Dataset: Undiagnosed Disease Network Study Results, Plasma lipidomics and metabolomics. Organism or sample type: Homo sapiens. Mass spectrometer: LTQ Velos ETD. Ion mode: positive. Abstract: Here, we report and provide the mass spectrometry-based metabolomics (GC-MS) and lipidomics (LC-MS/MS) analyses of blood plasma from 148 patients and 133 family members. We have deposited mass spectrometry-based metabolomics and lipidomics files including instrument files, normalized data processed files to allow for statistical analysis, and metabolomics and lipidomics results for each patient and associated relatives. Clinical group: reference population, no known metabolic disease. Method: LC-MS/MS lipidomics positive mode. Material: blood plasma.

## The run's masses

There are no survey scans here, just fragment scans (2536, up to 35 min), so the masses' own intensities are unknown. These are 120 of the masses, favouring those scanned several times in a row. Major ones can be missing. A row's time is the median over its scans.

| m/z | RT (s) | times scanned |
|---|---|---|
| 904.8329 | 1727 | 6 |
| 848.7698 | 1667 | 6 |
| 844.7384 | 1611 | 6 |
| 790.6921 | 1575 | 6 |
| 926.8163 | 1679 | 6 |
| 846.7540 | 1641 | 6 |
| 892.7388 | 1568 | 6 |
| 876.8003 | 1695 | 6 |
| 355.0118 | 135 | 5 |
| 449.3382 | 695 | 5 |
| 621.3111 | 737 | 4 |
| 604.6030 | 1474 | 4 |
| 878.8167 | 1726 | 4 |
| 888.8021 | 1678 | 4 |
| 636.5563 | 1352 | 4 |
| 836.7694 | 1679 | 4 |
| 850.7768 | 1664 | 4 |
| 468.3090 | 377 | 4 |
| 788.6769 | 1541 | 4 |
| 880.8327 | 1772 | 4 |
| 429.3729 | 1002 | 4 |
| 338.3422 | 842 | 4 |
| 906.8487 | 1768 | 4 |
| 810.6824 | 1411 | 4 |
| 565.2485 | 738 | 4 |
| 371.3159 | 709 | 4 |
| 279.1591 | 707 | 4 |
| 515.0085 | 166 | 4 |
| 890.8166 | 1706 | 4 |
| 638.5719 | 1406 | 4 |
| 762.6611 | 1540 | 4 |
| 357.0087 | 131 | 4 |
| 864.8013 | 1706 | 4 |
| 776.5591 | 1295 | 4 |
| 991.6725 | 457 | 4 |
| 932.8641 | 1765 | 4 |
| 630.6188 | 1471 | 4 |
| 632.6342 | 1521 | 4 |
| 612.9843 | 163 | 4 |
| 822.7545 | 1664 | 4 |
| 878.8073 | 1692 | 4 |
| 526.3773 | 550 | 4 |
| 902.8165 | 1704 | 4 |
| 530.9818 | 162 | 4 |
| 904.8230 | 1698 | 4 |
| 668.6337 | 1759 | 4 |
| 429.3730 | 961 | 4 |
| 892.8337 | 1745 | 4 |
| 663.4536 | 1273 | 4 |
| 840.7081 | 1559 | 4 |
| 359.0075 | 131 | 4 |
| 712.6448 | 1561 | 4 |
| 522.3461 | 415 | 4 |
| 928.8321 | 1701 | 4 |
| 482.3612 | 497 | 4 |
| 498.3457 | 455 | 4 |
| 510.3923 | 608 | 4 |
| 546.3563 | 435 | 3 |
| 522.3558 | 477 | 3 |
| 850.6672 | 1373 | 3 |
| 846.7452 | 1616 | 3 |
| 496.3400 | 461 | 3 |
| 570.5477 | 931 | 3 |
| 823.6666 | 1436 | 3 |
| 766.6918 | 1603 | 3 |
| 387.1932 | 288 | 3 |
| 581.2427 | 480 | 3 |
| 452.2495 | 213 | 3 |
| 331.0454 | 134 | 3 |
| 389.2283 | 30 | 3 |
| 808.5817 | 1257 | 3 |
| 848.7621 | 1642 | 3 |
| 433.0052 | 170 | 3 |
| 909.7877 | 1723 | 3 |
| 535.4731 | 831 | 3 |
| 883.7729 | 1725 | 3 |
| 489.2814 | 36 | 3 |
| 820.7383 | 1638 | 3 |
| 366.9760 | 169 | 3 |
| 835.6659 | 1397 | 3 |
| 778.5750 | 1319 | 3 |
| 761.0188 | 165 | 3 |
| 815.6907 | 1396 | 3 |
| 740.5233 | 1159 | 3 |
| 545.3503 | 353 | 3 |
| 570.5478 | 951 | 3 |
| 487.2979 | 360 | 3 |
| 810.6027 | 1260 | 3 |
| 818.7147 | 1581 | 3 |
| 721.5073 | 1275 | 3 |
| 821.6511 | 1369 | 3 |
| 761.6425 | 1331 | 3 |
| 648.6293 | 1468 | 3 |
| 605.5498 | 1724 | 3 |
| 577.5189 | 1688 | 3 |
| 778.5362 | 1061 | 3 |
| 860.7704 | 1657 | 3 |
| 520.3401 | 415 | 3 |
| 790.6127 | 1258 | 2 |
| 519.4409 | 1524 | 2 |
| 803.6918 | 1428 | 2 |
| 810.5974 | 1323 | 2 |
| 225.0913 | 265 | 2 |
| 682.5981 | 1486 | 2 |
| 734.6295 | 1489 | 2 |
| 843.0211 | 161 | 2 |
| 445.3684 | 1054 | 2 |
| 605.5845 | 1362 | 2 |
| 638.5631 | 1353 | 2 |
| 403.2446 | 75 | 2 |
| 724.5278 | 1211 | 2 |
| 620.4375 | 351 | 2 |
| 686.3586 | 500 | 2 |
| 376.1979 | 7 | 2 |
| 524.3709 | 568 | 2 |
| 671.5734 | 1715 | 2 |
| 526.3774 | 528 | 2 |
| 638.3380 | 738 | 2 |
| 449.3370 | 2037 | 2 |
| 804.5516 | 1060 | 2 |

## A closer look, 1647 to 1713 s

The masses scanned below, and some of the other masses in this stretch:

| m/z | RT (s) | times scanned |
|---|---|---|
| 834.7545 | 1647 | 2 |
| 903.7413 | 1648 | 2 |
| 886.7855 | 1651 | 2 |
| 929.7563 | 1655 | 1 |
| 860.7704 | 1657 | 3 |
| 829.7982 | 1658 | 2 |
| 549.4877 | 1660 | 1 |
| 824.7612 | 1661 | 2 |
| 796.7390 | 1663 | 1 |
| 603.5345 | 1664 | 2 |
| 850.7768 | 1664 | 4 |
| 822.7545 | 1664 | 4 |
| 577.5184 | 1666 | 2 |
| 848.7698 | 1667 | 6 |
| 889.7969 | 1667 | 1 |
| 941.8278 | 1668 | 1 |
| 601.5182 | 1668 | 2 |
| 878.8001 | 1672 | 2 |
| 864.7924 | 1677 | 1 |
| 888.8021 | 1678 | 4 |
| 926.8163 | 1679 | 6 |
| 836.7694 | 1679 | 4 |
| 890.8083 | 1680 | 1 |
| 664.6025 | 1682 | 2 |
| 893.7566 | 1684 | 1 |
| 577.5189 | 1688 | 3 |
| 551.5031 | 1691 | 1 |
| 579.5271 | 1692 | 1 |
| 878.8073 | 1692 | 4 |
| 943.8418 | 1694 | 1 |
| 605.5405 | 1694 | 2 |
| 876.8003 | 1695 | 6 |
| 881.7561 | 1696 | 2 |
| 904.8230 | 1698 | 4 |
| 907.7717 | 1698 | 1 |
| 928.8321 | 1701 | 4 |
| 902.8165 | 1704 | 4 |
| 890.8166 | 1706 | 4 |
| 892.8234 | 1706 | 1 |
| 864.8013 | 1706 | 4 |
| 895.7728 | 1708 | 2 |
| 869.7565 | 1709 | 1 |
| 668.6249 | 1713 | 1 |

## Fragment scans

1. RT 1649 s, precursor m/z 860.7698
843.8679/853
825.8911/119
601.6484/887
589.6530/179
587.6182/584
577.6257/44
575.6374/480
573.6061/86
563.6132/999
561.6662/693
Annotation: Ion formula probably C54H102NO6+.

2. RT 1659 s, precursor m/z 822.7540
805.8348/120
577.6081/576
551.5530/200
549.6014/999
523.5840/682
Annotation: Ion formula probably C51H100NO6+. A better scan would help confirm this.

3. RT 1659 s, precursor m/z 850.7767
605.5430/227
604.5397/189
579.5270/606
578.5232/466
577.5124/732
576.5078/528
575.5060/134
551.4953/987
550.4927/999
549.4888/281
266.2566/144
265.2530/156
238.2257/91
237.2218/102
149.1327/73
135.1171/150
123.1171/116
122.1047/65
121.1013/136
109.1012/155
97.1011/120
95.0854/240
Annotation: Ion formula C53H102NO6+; adduct and structure open. What was isolated is the M+2 isotope of that ion.

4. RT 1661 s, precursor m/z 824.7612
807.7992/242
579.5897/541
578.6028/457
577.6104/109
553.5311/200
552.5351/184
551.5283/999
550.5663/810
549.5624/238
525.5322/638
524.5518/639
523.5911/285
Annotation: Ion formula probably C51H100NO6+. What was isolated is the M+2 isotope of that ion.

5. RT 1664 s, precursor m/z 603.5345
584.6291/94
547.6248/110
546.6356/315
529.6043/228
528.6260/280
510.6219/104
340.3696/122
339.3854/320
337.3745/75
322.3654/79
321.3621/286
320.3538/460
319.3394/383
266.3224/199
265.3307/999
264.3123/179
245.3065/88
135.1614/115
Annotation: Ion formula C39H71O4+; adduct and structure open. A better scan would help confirm this.

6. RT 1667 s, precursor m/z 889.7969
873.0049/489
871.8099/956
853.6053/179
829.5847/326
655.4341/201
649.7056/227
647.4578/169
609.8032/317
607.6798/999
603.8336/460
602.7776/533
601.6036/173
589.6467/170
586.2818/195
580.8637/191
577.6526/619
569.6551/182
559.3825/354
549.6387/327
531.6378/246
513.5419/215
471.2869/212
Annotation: Ion formula probably C55H105N2O6+. Another ion of the same compound would help confirm this.

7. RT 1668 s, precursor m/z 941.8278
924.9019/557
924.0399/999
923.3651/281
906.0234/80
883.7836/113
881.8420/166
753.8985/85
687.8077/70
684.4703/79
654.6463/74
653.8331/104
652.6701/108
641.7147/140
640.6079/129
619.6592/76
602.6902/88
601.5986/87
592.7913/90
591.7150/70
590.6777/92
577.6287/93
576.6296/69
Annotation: Ion formula probably C59H109N2O6+. Another ion of the same compound would help confirm this.

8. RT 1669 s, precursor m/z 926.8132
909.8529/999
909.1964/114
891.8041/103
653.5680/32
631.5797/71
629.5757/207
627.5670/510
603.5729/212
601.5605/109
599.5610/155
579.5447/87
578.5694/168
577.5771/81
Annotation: Ion formula C59H108NO6+; adduct and structure open. A better scan would help confirm this.

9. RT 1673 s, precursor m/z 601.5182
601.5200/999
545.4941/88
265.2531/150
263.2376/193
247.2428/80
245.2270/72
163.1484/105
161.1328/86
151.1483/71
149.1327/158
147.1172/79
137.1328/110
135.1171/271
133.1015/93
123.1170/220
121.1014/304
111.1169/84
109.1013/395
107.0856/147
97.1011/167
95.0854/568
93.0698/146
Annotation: Peaks explained: 121.1014 C9H13+, 109.1013 C8H13+, 95.0854 C7H11+. Likely formula C39H70O5 ([M+H-H2O]+, ion C39H69O4+). Estimated probability 0.85.

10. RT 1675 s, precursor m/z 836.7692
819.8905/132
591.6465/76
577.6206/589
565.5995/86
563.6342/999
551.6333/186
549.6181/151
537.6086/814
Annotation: Ion formula C52H102NO6+; adduct and structure open. A better scan would help confirm this.

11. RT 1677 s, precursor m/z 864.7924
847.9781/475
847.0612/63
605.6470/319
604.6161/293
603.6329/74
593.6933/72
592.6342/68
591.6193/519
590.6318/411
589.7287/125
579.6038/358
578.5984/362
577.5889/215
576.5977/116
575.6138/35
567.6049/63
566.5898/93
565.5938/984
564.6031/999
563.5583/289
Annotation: Ion formula probably C54H104NO6+. What was isolated is the M+2 isotope of that ion.

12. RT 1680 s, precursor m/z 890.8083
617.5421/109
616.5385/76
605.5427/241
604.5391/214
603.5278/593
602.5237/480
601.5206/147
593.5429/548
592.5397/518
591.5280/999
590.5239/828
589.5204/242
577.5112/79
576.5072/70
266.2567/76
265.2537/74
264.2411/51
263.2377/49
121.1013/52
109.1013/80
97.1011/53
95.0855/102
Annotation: Ion formula probably C56H106NO6+. What was isolated is the M+2 isotope of that ion.

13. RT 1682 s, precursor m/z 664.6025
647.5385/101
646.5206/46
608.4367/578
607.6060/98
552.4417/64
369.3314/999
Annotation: Ion formula probably C45H78NO2+. A better scan would help confirm this. Some main peaks are unassigned, so the spectrum may be mixed.

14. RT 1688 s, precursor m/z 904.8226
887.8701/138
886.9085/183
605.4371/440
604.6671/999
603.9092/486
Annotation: Ion formula probably C57H108NO6+. What was isolated is the M+2 isotope of that ion.

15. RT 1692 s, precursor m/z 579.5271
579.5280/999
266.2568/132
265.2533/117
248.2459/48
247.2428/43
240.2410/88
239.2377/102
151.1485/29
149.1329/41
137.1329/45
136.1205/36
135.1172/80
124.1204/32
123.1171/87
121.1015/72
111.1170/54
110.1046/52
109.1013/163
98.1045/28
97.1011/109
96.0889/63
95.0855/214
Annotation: Low-mass fragments fit 135.1172 C10H15+, 123.1171 C9H15+, 109.1013 C8H13+, 97.1011 C7H13+, 95.0855 C7H11+. No formula scored well. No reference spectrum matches.

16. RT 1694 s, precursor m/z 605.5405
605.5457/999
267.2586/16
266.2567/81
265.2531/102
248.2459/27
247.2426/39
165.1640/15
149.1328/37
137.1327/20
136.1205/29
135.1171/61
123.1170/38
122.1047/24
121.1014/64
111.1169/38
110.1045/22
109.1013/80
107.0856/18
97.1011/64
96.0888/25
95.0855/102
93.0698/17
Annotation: Low-mass fragments fit 135.1171 C10H15+, 121.1014 C9H13+, 109.1013 C8H13+, 97.1011 C7H13+, 95.0855 C7H11+. No formula scored well. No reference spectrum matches.

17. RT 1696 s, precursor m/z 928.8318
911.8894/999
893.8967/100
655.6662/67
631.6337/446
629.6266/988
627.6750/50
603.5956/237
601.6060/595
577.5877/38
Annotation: Ion formula probably C59H110NO6+.

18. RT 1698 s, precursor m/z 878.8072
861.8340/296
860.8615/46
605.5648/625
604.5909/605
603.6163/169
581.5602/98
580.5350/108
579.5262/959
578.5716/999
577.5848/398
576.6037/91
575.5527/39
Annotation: Ion formula probably C55H106NO6+. What was isolated is the M+2 isotope of that ion.

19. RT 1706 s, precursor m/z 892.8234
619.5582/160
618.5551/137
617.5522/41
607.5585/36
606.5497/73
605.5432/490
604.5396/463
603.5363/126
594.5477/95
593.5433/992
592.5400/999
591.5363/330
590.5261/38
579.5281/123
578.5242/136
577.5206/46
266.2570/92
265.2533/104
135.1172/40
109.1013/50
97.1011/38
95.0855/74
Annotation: Ion formula probably C56H108NO6+. What was isolated is the M+2 isotope of that ion.

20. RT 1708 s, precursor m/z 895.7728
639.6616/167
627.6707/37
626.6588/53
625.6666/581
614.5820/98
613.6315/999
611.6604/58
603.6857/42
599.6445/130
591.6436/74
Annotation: Likely formula C56H104O6 ([M+Na]+, ion C56H104NaO6+). Estimated probability 0.92. Class: Glycerolipids. A better scan would help confirm this.

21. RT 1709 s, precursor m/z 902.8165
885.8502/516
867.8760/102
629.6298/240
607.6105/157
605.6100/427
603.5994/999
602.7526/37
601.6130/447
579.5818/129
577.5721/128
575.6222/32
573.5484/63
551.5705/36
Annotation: Ion formula C57H108NO6+; adduct and structure open. A better scan would help confirm this.

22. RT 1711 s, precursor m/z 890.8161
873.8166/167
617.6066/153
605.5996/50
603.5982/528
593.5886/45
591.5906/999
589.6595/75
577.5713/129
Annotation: Comes out with scan 20, and the two masses fit one molecule, C56H104O6, as [M+Na]+ there and [M+NH4]+ here. So this ion is probably C56H108NO6+.

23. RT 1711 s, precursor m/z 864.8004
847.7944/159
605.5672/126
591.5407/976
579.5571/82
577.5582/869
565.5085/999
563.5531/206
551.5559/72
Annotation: Ion formula probably C54H106NO6+. Estimated probability 0.86. Class: Glycerolipids.

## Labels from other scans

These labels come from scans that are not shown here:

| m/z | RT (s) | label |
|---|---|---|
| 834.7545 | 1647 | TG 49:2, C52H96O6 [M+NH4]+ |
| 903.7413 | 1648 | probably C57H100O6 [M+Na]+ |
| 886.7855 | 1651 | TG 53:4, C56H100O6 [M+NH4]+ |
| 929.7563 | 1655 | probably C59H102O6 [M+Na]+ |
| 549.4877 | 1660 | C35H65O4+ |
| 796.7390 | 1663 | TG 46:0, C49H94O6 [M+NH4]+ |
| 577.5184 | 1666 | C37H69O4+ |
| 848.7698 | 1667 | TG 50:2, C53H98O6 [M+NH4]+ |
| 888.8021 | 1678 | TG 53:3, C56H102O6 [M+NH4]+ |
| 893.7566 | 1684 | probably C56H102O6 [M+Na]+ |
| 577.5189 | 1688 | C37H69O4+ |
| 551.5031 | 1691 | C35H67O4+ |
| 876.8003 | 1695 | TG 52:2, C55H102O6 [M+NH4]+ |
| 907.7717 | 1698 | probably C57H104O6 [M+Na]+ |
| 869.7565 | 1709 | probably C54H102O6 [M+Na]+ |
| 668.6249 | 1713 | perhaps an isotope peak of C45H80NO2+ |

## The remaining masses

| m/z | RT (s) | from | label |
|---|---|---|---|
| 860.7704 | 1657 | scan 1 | tentatively C54H102NO6+ |
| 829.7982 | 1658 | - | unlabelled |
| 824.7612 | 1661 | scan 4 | perhaps an isotope peak of C51H100NO6+ |
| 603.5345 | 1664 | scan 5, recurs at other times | probably C39H71O4+ (perhaps background, or a peak's tail) |
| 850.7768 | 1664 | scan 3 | perhaps an isotope peak of C53H102NO6+ |
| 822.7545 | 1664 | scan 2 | tentatively C51H100NO6+ |
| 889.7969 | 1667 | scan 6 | tentatively C55H105N2O6+ |
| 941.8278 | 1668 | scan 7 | tentatively C59H109N2O6+ |
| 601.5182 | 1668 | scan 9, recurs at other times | probably C39H70O5 [M+H-H2O]+ (perhaps background, or a peak's tail) |
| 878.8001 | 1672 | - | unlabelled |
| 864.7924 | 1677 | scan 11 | perhaps an isotope peak of C54H104NO6+ |
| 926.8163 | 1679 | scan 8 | probably C59H108NO6+ |
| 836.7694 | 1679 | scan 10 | probably C52H102NO6+ |
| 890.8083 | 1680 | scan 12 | perhaps an isotope peak of C56H106NO6+ |
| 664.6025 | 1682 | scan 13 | tentatively C45H78NO2+ (the spectrum may be mixed) |
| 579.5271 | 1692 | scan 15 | unlabelled |
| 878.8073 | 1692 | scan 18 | perhaps an isotope peak of C55H106NO6+ |
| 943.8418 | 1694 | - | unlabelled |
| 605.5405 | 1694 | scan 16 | unlabelled |
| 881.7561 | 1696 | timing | probably [M+Na]+ of the molecule that gives 876.8003 (TG 52:2) |
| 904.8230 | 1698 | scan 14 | perhaps an isotope peak of C57H108NO6+ |
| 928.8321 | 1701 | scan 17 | tentatively C59H110NO6+ |
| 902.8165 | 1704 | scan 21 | probably C57H108NO6+ |
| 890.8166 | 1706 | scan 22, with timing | probably [M+NH4]+ of the molecule that gives 895.7728 (C56H104O6) |
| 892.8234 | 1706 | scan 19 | perhaps an isotope peak of C56H108NO6+ |
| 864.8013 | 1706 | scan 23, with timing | probably [M+NH4]+ of the molecule that gives 869.7565 (C54H102O6) |
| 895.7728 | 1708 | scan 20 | probably C56H104O6 [M+Na]+ |

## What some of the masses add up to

- At 1695 s, 2 masses probably come from one molecule, TG 52:2 (C55H102O6): 876.8003 [M+NH4]+ and 881.7561 [M+Na]+.
- At 1708 s, 2 masses probably come from one molecule, C56H104O6: 895.7728 [M+Na]+ and 890.8166 [M+NH4]+.
- At 1709 s, 2 masses probably come from one molecule, C54H102O6: 869.7565 [M+Na]+ and 864.8013 [M+NH4]+.